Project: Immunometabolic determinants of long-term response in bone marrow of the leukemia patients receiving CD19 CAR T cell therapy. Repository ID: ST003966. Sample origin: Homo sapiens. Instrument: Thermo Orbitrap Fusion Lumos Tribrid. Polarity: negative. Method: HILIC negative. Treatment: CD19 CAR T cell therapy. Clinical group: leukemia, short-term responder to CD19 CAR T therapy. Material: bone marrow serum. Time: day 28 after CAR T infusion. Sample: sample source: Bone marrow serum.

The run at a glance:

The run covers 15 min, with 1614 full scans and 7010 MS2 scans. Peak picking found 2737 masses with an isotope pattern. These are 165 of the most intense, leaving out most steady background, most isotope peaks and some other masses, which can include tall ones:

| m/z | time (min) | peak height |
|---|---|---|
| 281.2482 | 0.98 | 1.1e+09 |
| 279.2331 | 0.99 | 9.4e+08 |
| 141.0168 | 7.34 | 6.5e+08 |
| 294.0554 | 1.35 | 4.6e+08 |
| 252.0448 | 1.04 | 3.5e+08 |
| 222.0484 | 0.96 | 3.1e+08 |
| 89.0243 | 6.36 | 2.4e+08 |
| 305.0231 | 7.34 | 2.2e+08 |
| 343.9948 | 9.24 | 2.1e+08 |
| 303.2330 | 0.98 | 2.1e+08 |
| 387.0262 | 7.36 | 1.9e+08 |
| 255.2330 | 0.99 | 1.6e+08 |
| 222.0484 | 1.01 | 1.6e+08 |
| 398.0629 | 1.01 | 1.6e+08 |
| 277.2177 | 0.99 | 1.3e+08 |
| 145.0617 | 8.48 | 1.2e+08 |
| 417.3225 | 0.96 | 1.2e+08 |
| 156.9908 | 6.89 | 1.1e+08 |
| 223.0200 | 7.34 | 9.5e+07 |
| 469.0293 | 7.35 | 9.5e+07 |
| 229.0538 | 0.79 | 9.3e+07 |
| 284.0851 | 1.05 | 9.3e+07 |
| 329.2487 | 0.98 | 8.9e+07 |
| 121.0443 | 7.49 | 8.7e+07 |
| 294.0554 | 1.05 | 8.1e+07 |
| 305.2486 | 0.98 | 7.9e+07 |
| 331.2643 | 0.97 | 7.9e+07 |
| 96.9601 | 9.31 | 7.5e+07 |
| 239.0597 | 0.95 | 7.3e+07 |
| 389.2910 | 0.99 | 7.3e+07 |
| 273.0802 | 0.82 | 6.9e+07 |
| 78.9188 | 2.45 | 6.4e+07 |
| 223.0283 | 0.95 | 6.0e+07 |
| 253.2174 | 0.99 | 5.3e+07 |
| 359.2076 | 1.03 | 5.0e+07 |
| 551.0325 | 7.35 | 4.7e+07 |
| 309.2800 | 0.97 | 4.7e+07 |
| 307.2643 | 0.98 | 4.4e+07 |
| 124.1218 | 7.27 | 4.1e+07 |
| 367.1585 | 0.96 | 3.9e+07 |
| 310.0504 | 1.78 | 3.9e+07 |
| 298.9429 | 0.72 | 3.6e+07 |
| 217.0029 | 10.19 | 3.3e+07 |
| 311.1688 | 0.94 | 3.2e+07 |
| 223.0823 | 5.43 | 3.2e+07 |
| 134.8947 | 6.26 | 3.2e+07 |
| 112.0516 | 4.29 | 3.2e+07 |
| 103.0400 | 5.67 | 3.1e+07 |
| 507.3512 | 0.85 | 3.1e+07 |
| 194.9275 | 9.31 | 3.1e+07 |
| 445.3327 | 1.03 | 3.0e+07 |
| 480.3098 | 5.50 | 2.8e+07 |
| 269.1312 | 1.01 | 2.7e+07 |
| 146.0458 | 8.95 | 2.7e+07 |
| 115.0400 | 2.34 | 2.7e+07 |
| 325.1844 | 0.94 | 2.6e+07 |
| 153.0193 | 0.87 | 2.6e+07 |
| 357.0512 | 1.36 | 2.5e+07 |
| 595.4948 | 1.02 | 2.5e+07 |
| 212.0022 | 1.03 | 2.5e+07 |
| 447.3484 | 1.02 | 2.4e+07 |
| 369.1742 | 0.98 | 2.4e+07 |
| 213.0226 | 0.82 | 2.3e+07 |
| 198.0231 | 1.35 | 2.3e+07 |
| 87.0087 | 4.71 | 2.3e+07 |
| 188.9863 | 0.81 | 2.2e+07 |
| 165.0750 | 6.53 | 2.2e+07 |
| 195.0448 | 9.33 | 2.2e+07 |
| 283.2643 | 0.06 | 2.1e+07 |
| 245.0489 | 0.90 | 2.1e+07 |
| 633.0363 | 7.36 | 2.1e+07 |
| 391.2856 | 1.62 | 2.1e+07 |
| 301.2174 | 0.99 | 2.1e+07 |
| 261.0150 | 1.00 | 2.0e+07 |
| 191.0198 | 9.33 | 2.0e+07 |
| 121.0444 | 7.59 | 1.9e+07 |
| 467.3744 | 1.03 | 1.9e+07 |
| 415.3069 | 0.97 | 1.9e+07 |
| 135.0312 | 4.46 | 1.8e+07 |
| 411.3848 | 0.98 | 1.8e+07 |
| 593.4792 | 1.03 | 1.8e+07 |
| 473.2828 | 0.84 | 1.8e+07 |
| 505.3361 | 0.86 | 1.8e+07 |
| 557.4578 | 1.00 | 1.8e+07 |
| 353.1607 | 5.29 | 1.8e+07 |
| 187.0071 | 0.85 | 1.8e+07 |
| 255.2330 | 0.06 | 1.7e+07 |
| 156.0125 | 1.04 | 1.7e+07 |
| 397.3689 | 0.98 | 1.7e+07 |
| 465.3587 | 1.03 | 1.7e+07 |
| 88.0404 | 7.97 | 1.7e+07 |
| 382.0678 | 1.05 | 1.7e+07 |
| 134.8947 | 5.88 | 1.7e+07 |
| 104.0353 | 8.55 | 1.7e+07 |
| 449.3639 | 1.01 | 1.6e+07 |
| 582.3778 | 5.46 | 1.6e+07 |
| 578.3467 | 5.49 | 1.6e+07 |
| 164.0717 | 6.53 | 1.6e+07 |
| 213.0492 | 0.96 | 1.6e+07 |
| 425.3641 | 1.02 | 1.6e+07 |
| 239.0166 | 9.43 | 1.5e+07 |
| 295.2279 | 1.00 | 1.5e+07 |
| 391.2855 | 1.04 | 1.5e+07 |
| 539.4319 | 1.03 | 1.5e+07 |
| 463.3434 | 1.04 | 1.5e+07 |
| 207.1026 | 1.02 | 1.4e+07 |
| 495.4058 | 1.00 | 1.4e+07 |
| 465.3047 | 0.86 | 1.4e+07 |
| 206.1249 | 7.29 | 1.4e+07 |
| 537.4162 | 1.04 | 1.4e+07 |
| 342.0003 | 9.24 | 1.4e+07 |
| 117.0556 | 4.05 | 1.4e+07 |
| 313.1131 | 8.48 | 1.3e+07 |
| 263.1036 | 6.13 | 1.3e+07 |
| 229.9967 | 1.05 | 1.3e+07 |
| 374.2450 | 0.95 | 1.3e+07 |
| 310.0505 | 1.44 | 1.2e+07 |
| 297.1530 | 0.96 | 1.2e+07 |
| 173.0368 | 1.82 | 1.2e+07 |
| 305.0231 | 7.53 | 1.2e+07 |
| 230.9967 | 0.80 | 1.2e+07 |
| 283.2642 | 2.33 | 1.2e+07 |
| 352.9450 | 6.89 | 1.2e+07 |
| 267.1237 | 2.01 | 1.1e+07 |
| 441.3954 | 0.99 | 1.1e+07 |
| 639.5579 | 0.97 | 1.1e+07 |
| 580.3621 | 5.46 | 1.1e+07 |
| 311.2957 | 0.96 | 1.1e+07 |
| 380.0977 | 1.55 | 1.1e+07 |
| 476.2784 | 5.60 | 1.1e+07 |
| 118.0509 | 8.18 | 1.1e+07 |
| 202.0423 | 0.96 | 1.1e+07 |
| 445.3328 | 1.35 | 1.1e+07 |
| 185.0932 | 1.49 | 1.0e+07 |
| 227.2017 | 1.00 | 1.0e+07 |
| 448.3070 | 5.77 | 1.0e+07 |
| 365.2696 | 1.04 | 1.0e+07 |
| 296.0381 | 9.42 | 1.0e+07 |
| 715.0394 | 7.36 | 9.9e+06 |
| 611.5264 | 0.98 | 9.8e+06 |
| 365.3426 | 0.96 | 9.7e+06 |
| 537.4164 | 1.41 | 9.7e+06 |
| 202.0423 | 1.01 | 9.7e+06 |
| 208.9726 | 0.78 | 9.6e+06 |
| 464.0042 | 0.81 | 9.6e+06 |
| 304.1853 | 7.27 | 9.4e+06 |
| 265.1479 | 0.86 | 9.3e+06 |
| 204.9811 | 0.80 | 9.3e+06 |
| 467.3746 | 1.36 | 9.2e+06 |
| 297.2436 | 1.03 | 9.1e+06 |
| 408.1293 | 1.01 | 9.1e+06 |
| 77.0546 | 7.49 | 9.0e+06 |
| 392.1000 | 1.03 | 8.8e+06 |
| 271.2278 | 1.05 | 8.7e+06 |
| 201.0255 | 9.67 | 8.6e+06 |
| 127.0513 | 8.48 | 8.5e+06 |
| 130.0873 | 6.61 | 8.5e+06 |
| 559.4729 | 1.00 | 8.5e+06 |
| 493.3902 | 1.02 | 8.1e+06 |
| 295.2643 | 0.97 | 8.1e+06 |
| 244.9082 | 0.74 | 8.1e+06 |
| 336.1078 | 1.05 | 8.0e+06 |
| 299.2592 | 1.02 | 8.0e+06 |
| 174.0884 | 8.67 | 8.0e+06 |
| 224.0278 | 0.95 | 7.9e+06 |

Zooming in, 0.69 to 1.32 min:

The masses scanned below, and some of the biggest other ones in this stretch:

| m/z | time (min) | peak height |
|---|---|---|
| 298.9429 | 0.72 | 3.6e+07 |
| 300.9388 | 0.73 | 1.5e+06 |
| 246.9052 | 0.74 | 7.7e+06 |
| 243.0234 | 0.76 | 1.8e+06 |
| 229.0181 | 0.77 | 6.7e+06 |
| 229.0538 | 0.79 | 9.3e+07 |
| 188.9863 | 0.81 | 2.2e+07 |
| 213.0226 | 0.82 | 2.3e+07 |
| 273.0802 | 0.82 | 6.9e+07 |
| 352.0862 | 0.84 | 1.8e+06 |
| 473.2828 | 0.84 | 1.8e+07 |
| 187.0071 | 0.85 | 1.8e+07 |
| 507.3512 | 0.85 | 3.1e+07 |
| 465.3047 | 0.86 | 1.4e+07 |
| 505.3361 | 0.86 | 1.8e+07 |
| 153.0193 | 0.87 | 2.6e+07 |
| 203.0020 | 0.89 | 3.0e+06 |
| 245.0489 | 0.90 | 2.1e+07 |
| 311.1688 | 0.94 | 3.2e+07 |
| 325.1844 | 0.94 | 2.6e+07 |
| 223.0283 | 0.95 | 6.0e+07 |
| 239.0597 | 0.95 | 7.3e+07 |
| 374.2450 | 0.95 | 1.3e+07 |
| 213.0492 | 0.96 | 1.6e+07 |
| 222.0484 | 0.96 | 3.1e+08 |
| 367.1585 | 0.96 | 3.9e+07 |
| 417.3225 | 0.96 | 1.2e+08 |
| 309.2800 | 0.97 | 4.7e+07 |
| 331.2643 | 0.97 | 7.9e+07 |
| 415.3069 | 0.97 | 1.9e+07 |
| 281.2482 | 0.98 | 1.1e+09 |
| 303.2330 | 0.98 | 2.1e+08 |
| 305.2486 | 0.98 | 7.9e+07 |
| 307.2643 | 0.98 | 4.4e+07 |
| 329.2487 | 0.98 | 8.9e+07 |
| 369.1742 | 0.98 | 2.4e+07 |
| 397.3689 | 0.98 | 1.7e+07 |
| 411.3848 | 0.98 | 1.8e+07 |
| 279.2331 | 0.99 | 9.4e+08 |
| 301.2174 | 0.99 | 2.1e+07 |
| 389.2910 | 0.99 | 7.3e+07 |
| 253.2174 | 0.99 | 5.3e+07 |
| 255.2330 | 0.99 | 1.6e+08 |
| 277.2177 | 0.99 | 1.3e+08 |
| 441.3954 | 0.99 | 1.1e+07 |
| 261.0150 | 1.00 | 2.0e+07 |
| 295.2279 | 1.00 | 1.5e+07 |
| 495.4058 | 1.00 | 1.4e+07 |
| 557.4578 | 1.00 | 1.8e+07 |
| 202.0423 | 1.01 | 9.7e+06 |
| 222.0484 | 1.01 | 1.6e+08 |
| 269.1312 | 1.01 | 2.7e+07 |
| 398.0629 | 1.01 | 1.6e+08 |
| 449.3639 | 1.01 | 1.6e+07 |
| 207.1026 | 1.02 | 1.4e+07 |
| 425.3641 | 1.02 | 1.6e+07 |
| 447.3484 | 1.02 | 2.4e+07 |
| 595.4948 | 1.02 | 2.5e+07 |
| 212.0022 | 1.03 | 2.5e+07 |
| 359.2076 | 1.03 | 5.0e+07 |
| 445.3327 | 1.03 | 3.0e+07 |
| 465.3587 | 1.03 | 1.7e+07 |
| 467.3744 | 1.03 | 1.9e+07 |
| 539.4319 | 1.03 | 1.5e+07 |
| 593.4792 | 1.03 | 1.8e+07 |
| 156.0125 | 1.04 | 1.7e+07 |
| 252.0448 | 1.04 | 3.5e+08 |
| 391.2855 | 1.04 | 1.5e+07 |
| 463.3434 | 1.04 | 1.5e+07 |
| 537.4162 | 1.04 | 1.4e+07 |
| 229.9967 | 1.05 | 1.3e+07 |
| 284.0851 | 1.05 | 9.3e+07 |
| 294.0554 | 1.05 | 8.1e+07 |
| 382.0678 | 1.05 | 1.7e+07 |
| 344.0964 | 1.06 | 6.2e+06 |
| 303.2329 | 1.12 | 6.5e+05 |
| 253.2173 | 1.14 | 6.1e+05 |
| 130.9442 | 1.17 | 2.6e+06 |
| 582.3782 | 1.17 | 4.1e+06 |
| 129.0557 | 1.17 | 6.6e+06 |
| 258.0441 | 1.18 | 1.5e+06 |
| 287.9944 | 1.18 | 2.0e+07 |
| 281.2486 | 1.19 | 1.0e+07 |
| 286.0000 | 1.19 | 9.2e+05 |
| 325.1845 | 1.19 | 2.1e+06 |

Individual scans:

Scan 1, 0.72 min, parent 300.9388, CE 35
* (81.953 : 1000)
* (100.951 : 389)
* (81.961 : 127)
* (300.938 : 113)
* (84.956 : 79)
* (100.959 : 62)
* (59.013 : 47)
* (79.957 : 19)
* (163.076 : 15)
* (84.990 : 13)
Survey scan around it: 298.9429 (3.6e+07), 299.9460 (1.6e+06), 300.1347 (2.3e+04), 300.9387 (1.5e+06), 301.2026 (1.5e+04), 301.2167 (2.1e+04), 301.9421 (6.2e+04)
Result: Reads as inorganic or metal-containing ion. Confidence 0.80.

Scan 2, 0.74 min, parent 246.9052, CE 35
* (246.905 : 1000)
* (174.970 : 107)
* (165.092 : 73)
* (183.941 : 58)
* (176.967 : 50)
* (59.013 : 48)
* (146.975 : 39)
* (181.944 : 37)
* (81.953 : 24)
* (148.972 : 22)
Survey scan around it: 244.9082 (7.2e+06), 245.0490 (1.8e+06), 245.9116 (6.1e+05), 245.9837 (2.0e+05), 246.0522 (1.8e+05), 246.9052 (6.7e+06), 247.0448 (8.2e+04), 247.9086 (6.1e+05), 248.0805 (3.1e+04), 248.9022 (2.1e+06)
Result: Reads as inorganic or metal-containing ion. Confidence 0.65.

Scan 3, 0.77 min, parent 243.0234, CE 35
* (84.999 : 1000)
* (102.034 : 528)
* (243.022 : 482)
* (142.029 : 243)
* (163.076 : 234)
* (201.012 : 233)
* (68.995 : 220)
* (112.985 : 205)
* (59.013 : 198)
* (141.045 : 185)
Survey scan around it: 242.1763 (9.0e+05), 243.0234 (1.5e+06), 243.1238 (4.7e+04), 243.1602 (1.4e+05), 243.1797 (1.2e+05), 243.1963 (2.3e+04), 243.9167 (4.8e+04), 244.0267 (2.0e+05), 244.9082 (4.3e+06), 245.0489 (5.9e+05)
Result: Likely formula C12H8N2O2S ([M-H]-, ion C12H7N2O2S-).

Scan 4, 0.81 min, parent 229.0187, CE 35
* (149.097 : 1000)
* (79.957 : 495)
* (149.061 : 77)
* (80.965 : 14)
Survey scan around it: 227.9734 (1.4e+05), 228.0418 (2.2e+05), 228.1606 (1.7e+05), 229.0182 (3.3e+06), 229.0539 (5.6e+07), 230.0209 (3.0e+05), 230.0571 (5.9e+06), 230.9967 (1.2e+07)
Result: Likely formula C9H10O5S ([M-H]-, ion C9H9O5S-). Some main peaks are unassigned, so the spectrum may be mixed. The spectrum may be mixed.

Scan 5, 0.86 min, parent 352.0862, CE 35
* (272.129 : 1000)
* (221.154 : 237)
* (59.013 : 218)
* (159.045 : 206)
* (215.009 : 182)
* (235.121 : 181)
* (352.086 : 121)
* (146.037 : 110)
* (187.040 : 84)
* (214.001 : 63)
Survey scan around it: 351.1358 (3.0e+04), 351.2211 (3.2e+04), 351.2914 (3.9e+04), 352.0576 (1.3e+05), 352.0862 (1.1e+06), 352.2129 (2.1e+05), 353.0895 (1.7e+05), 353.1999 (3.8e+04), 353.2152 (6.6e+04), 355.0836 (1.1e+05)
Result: Precursor loses SO3 to 272.129. Low-mass fragments fit 59.013 C2H3O2-.

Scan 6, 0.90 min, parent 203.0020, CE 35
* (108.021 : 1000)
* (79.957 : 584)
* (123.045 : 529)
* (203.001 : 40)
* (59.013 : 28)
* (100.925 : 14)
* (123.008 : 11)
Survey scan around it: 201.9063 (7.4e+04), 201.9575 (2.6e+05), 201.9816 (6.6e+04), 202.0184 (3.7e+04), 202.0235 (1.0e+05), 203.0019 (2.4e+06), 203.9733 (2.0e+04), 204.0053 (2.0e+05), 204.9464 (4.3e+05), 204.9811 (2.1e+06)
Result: Likely formula C7H8O5S ([M-H]-, ion C7H7O5S-). Confidence 0.93. Class: Organic sulfuric acids and derivatives. This scan alone may not settle the call.
Candidates for C7H8O5S [M-H]-, with the chance of each:
11% 2-Methoxyphenol sulfate, COc1ccccc1OS(=O)(=O)O
3% 3-Methoxyphenol sulfate, COc1cccc(OS(=O)(=O)O)c1
86% something else
Peaks:
m/z 203.001 precursor
m/z 123.045 C7H7O2-
m/z 108.021 C6H4O2-•

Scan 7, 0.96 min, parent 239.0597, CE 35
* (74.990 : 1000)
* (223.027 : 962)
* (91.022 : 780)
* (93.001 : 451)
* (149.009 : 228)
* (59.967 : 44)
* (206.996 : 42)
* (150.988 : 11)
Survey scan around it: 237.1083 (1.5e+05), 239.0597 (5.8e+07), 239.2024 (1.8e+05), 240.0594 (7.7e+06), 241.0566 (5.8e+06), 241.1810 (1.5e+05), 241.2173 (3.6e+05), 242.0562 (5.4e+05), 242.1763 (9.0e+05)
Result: Precursor loses C6H10O4 to 93.001. Tentative formulas, best first: C8H15O6S-, score 0.89. The first would be C8H16O6S as [M-H]-. Under C8H15O6S-: assigned product ions: 223.027 C7H11O6S-, 149.009 C4H5O6-, 93.001 C2H5O2S-, 91.022 C3H7OS-, 74.990 C2H3OS-.

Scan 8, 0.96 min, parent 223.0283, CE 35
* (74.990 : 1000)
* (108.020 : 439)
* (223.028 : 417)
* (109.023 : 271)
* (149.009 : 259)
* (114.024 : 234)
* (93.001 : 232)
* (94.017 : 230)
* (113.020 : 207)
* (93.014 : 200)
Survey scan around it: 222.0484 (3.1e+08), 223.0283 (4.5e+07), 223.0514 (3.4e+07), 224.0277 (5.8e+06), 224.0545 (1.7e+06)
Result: Low-mass fragments fit 108.020 C4H2N3O-.

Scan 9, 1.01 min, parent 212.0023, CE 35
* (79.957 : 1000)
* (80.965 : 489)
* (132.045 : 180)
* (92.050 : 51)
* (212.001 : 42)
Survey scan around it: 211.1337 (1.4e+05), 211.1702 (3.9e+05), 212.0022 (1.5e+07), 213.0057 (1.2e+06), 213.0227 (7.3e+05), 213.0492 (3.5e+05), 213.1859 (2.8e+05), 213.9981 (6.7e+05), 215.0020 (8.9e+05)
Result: Likely formula C8H7NO4S ([M-H]-, ion C8H6NO4S-). Confidence 0.98. Class: Organic sulfuric acids and derivatives.
Peaks:
m/z 212.001 precursor
m/z 132.045 C8H6NO-
m/z 92.050 C6H6N-
m/z 80.965 HO3S-

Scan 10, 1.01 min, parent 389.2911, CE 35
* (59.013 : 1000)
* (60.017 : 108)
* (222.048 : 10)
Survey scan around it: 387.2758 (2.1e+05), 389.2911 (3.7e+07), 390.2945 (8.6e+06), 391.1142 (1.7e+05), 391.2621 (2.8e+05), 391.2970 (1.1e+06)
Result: Ion formula C21H41O6-; adduct and structure open. Confidence 0.98.
Peaks:
m/z 59.013 C2H3O2-

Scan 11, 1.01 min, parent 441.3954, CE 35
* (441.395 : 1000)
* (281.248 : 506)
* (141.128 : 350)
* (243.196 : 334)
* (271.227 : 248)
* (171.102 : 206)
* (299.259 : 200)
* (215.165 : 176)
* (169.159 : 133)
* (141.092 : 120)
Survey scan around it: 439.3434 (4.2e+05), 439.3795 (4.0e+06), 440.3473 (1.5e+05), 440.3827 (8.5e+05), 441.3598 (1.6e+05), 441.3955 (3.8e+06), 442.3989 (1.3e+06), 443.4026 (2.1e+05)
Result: Likely formula C27H54O4 ([M-H]-, ion C27H53O4-). Confidence 0.86. Class: Fatty Acyls.
Peaks:
m/z 441.395 precursor
m/z 281.248 C18H33O2-
m/z 271.227 C16H31O3-
m/z 243.196 C14H27O3-
m/z 215.165 C12H23O3-
m/z 171.102 C9H15O3-
m/z 169.159 C11H21O-
m/z 141.128 C9H17O-
m/z 141.092 C8H13O2-

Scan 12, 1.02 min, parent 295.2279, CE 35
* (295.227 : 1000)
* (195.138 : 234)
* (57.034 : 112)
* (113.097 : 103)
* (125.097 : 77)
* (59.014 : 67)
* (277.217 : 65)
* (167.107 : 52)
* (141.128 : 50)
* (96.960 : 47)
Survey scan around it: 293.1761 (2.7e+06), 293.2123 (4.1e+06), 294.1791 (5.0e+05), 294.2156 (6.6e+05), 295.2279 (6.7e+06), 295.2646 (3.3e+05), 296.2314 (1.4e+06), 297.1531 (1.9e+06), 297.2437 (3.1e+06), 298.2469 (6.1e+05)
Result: Ion formula C18H31O3-; adduct and structure open. Confidence 1.00.
Peaks:
m/z 295.227 precursor
m/z 195.138 C12H19O2-
m/z 167.107 C10H15O2-
m/z 141.128 C9H17O-
m/z 125.097 C8H13O-
m/z 113.097 C7H13O-
m/z 59.014 C2H3O2-
m/z 57.034 C3H5O-

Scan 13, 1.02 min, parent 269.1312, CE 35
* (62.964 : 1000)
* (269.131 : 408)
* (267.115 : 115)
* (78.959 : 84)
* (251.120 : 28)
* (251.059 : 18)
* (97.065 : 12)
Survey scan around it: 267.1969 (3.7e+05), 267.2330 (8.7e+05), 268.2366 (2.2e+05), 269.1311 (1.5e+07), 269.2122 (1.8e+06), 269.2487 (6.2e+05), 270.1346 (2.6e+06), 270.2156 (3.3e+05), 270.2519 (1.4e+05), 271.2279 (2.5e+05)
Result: Likely formula C14H23O3P ([M-H]-, ion C14H22O3P-). Confidence 0.92. Class: Benzene and substituted derivatives.
Candidates for C14H23O3P [M-H]-, with the chance of each:
6% (2,4-ditert-butylphenyl) dihydrogen phosphite, CC(C)(C)c1ccc(OP(O)O)c(C(C)(C)C)c1
5% 8-phenyloctyl dihydrogen phosphite, OP(O)OCCCCCCCCc1ccccc1
89% something else
Peaks:
m/z 269.131 precursor
m/z 78.959 O3P-

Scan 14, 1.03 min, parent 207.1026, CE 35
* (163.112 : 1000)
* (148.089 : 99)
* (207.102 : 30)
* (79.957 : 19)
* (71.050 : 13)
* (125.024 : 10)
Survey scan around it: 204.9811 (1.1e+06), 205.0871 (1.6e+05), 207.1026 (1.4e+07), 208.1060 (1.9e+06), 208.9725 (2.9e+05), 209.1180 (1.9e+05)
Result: Likely formula C12H16O3 ([M-H]-, ion C12H15O3-). Confidence 0.99.
Peaks:
m/z 207.102 precursor
m/z 163.112 C11H15O-

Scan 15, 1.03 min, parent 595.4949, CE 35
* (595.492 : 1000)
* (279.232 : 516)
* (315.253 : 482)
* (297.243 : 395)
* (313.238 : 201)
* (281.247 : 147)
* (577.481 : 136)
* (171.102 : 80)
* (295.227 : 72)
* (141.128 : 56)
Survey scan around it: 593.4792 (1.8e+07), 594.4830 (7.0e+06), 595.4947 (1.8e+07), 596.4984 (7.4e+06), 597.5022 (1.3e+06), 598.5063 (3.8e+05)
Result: Ion formula C36H67O6-; adduct and structure open. Confidence 0.98. Class: Fatty Acyls.
Peaks:
m/z 595.492 precursor
m/z 577.481 C36H65O5-
m/z 315.253 C18H35O4-
m/z 313.238 C18H33O4-
m/z 297.243 C18H33O3-
m/z 295.227 C18H31O3-
m/z 281.247 C18H33O2-
m/z 279.232 C18H31O2-
m/z 171.102 C9H15O3-
m/z 141.128 C9H17O-

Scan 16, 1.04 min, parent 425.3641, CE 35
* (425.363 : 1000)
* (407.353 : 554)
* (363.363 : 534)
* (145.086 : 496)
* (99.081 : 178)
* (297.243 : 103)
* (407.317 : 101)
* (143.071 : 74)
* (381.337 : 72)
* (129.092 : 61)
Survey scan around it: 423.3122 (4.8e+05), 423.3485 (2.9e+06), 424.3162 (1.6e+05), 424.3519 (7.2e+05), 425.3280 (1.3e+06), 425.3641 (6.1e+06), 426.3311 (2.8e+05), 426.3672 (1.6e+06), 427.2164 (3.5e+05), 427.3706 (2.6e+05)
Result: Likely formula C26H50O4 ([M-H]-, ion C26H49O4-).

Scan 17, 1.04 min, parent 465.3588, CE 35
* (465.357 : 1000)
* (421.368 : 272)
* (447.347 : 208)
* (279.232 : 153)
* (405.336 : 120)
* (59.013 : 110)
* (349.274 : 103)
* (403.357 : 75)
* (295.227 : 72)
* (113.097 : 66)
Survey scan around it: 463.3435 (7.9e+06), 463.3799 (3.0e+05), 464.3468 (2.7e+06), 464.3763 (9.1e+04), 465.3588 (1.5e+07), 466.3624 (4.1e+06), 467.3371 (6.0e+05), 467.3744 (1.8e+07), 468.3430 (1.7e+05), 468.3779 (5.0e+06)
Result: Ion formula C28H49O5-; adduct and structure open. Confidence 1.00.
Peaks:
m/z 465.357 precursor
m/z 447.347 C28H47O4-
m/z 421.368 C27H49O3-
m/z 405.336 C26H45O3-
m/z 403.357 C27H47O2-
m/z 349.274 C22H37O3-
m/z 295.227 C18H31O3-
m/z 279.232 C18H31O2-
m/z 113.097 C7H13O-
m/z 59.013 C2H3O2-

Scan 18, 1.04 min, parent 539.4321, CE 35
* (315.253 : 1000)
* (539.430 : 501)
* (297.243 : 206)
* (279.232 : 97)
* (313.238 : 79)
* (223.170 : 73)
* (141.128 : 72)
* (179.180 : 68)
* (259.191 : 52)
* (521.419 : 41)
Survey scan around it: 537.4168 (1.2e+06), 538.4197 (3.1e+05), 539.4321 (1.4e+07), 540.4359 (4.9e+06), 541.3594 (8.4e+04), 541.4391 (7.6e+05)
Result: Likely formula C32H60O6 ([M-H]-, ion C32H59O6-). Confidence 0.97.
Peaks:
m/z 539.430 precursor
m/z 521.419 C32H57O5-
m/z 315.253 C18H35O4-
m/z 313.238 C18H33O4-
m/z 297.243 C18H33O3-
m/z 279.232 C18H31O2-
m/z 259.191 C14H27O4-
m/z 223.170 C14H23O2-
m/z 179.180 C13H23-
m/z 141.128 C9H17O-

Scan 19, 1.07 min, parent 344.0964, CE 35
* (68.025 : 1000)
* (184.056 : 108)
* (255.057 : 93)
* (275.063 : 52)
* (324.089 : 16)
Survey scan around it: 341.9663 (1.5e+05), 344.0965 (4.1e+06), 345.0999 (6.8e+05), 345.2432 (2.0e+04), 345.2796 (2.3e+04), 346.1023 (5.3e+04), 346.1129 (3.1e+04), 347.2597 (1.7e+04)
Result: Low-mass fragments fit 68.025 C2H2N3-. Tentative formulas, best first: C17H16FN3O2P-, score 0.73; C18H16ClFN3O-, score 0.26. The first would be C17H17FN3O2P as [M-H]-.

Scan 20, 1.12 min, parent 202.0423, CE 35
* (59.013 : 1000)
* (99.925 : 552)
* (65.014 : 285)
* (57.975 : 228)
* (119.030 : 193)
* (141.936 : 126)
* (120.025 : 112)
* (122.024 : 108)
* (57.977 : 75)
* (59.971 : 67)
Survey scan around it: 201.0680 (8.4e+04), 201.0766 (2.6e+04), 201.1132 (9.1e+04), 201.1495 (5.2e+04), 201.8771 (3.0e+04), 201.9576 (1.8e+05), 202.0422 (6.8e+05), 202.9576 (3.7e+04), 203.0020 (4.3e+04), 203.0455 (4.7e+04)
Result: Ion formula probably C10H5FN3O-. This scan alone may not settle the call.

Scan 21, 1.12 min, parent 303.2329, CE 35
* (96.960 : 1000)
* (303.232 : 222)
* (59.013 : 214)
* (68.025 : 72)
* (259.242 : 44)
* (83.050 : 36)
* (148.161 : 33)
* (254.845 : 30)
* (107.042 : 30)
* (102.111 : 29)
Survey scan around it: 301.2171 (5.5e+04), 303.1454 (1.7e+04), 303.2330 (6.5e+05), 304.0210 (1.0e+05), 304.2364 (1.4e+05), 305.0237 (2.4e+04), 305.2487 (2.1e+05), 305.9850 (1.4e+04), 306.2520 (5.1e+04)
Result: Ion formula C20H31O2-; adduct and structure open. Some main peaks are unassigned, so the spectrum may be mixed.

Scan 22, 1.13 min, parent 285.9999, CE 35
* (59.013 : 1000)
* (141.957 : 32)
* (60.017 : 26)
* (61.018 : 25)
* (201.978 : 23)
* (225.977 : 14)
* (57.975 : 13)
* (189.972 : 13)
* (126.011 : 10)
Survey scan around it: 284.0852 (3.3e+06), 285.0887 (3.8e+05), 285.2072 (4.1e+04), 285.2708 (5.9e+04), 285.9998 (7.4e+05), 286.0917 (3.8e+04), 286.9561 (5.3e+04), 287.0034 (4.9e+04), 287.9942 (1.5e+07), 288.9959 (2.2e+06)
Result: Low-mass fragments fit 59.013 C2H3O2-. Tentative formulas, best first: C6H10ClN3O6P-, score 0.20; C5H10N3O7P2-, score 0.15.

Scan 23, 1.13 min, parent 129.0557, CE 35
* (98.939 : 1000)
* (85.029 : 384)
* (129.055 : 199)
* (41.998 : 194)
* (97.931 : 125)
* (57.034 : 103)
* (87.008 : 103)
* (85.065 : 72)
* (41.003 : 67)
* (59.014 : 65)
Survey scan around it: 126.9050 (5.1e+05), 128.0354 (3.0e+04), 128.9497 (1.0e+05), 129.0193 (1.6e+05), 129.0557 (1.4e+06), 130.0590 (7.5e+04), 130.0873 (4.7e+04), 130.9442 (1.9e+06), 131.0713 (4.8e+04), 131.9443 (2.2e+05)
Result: Ion formula C6H9O3-; adduct and structure open. Some main peaks are unassigned, so the spectrum may be mixed.

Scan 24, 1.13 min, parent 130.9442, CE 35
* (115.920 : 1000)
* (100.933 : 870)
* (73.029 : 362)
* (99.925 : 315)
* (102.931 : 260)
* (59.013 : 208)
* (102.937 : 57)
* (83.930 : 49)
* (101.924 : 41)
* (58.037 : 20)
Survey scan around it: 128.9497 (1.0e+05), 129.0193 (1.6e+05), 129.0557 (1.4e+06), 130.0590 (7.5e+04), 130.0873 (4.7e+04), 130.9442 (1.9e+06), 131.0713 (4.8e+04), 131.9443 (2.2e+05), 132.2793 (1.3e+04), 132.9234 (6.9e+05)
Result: Reads as inorganic or metal-containing ion. Confidence 0.80.

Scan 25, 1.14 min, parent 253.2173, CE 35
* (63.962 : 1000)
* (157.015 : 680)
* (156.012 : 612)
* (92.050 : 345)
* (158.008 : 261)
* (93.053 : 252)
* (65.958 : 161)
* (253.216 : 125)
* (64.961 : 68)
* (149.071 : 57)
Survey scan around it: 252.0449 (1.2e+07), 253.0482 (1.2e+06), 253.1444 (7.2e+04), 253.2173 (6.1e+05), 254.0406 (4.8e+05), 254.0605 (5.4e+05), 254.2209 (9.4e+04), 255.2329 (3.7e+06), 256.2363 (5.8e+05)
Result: Ion formula C16H29O2-; adduct and structure open. Some main peaks are unassigned, so the spectrum may be mixed. The spectrum may be mixed.

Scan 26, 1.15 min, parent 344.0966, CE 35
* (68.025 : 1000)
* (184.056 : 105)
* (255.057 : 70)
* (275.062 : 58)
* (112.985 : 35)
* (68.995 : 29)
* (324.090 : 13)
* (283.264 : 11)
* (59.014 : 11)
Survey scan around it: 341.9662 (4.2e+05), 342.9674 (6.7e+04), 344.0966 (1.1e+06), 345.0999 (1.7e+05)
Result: Low-mass fragments fit 68.025 C2H2N3-. Tentative formulas, best first: C18H16ClFN3O-, score 0.38.

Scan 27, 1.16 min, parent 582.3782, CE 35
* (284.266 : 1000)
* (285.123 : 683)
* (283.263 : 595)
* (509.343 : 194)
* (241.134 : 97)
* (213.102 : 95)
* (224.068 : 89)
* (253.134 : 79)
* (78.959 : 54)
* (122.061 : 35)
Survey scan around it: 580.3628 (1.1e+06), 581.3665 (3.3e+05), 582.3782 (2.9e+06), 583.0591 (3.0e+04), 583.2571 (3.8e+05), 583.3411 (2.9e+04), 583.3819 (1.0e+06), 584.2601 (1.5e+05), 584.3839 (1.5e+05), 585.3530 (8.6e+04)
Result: Ion formula C28H57NO9P-; adduct and structure open.

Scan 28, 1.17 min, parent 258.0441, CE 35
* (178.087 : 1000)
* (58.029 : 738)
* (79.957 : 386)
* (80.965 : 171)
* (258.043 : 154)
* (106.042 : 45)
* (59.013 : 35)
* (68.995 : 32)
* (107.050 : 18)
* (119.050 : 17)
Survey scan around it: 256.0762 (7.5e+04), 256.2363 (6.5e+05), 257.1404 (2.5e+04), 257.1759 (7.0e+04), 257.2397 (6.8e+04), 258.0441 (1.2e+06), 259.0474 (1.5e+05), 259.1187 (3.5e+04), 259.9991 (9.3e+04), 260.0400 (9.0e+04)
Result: [M-H]- of C10H13NO5S; a weak lead is [4-(2-acetamidoethyl)phenyl] hydrogen sulfate, CC(=O)NCCc1ccc(OS(=O)(=O)O)cc1 or something close to it. Confidence 0.53. Class: Organic sulfuric acids and derivatives.
Candidates for C10H13NO5S [M-H]-, with the chance of each:
44% [4-(2-acetamidoethyl)phenyl] hydrogen sulfate, CC(=O)NCCc1ccc(OS(=O)(=O)O)cc1
56% something else
Peaks:
m/z 258.043 precursor
m/z 178.087 C10H12NO2-
m/z 80.965 HO3S-
m/z 58.029 C2H4NO-

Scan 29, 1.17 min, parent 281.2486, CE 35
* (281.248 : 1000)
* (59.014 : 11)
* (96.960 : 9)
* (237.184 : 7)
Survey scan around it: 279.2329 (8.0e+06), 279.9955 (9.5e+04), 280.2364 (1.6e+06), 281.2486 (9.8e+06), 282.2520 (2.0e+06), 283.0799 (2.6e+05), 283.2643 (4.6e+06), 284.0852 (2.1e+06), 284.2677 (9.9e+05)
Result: Likely formula C18H34O2 ([M-H]-, ion C18H33O2-). Confidence 0.80.
Peaks:
m/z 281.248 precursor
m/z 237.184 C15H25O2-
m/z 59.014 C2H3O2-

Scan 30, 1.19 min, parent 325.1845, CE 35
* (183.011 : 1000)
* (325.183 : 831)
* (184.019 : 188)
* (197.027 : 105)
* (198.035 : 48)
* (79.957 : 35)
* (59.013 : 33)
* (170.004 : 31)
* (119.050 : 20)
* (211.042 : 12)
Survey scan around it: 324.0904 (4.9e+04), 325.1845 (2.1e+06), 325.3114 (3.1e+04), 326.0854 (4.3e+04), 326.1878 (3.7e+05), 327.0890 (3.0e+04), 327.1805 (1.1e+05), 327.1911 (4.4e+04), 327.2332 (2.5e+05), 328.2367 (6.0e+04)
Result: [M-H]- of C18H30O3S; a weak lead is 4-dodecan-6-ylbenzenesulfonic acid, CCCCCCC(CCCCC)c1ccc(S(=O)(=O)O)cc1 or something close to it. Confidence 0.52. Class: Benzene and substituted derivatives.
Peaks:
m/z 325.183 precursor
m/z 197.027 C9H9O3S-
m/z 184.019 C8H8O3S-•
m/z 183.011 C8H7O3S-

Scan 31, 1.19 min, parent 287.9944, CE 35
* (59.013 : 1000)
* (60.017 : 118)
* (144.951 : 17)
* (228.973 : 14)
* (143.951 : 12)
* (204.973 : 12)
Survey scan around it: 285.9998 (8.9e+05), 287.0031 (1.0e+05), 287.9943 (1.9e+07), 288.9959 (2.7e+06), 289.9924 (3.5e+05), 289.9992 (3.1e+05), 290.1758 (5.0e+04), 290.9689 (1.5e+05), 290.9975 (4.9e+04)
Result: Low-mass fragments fit 59.013 C2H3O2-. Tentative formulas, best first: C8H8N3O5P2-, score 0.39.

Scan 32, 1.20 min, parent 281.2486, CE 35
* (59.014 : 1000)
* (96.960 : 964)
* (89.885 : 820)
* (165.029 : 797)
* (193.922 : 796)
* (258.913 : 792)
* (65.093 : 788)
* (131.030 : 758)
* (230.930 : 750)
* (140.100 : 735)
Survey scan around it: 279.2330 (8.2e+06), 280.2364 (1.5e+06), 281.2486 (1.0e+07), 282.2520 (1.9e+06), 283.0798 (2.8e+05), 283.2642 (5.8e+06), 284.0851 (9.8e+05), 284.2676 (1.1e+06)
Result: Ion formula probably C18H33O2-. Some main peaks are unassigned, so the spectrum may be mixed.

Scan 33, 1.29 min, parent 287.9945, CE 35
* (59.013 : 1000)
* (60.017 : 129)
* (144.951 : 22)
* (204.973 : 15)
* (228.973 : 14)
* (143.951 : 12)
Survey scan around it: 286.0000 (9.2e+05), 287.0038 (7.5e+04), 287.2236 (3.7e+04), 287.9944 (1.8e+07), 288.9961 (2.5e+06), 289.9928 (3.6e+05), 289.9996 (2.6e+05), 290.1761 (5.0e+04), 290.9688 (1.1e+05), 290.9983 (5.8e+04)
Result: Low-mass fragments fit 59.013 C2H3O2-. Tentative formulas, best first: C8H8N3O5P2-, score 0.34.

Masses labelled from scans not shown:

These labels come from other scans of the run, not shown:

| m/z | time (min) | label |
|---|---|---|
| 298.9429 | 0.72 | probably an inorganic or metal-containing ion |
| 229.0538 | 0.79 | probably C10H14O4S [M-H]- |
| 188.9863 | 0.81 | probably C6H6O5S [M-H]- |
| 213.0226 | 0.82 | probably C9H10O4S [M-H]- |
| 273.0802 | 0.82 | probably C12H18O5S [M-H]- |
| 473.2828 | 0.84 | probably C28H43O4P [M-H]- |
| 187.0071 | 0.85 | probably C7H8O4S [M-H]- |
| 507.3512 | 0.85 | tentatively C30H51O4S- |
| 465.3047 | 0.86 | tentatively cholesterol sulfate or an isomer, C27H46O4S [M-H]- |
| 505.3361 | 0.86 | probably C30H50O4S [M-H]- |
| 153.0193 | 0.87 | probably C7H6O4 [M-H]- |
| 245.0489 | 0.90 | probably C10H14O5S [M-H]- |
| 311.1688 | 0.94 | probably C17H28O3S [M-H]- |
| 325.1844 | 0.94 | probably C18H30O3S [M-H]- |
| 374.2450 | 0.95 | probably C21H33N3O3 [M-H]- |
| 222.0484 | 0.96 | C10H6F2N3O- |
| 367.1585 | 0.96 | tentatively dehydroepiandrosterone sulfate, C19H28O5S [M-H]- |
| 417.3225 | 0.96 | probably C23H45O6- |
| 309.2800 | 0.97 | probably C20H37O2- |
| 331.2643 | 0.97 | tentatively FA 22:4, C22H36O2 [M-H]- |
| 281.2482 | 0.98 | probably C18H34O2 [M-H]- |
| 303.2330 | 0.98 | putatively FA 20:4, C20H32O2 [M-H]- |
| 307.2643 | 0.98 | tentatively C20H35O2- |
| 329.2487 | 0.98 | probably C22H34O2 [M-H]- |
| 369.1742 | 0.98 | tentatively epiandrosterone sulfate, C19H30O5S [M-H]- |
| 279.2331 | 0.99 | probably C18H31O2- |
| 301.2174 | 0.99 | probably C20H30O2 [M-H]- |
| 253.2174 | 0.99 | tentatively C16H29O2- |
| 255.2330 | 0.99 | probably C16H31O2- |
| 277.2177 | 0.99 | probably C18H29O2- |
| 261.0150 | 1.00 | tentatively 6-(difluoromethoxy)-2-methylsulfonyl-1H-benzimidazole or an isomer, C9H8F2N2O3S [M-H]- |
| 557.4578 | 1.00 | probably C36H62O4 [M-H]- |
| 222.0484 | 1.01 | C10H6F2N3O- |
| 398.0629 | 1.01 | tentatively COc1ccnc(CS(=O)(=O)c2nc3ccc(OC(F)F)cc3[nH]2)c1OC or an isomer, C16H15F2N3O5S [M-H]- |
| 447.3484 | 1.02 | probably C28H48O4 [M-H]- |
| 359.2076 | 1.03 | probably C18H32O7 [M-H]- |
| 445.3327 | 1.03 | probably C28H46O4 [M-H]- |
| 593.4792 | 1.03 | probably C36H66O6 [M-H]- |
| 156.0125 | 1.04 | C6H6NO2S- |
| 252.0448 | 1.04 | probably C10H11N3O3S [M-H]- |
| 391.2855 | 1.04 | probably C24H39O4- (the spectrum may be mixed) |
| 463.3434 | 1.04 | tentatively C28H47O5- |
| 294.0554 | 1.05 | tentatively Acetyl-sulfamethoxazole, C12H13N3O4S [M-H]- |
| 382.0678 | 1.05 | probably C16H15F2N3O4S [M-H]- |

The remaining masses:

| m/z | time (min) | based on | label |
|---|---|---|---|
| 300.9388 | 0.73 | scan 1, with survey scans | probably an isotope peak of 298.9429 |
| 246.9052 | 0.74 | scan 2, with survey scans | probably an isotope peak of 244.9082 |
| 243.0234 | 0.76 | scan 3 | probably C12H8N2O2S [M-H]- |
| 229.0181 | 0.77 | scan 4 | probably C9H10O5S [M-H]- (the spectrum may be mixed) |
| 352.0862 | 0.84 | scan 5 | unknown |
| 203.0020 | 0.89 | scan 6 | probably C7H8O5S [M-H]- |
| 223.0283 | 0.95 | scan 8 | unknown |
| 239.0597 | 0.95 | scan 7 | unknown |
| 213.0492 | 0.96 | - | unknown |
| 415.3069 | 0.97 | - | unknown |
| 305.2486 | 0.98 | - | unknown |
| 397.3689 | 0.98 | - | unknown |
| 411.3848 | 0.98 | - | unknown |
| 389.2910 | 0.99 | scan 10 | C21H41O6- |
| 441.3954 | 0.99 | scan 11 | probably C27H54O4 [M-H]- |
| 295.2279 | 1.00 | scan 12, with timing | C18H31O3-, probably an in-source fragment of the molecule that gives 595.4948 (C36H67O6-) |
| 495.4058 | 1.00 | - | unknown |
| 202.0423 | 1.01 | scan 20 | tentatively C10H5FN3O- |
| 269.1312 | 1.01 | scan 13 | probably C14H23O3P [M-H]- |
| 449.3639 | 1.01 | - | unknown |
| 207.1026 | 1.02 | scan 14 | probably C12H16O3 [M-H]- |
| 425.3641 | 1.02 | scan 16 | probably C26H50O4 [M-H]- |
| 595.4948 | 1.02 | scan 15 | C36H67O6- |
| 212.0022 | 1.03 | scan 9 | probably C8H7NO4S [M-H]- |
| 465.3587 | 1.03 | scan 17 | C28H49O5- |
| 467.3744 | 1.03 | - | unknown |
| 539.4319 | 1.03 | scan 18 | probably C32H60O6 [M-H]- |
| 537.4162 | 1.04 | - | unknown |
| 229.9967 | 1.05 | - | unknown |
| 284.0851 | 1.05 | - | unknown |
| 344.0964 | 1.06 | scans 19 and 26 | unknown |
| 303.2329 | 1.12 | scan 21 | probably C20H31O2- (the spectrum may be mixed) |
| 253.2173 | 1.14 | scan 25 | probably C16H29O2- (the spectrum may be mixed) |
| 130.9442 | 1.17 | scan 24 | probably an inorganic or metal-containing ion |
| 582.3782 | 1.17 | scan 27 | probably C28H57NO9P- |
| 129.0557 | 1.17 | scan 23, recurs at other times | probably C6H9O3- (the spectrum may be mixed) (perhaps background, or a peak's tail) |
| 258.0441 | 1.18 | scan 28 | tentatively [4-(2-acetamidoethyl)phenyl] hydrogen sulfate or an isomer, C10H13NO5S [M-H]- |
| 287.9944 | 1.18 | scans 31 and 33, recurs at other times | unknown (perhaps background, or a peak's tail) |
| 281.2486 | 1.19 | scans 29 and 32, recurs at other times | probably C18H34O2 [M-H]- (perhaps background, or a peak's tail) |
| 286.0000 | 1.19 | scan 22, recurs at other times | unknown (perhaps background, or a peak's tail) |
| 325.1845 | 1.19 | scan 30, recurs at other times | tentatively 4-dodecan-6-ylbenzenesulfonic acid or an isomer, C18H30O3S [M-H]-, usually a lab contaminant (perhaps background, or a peak's tail) |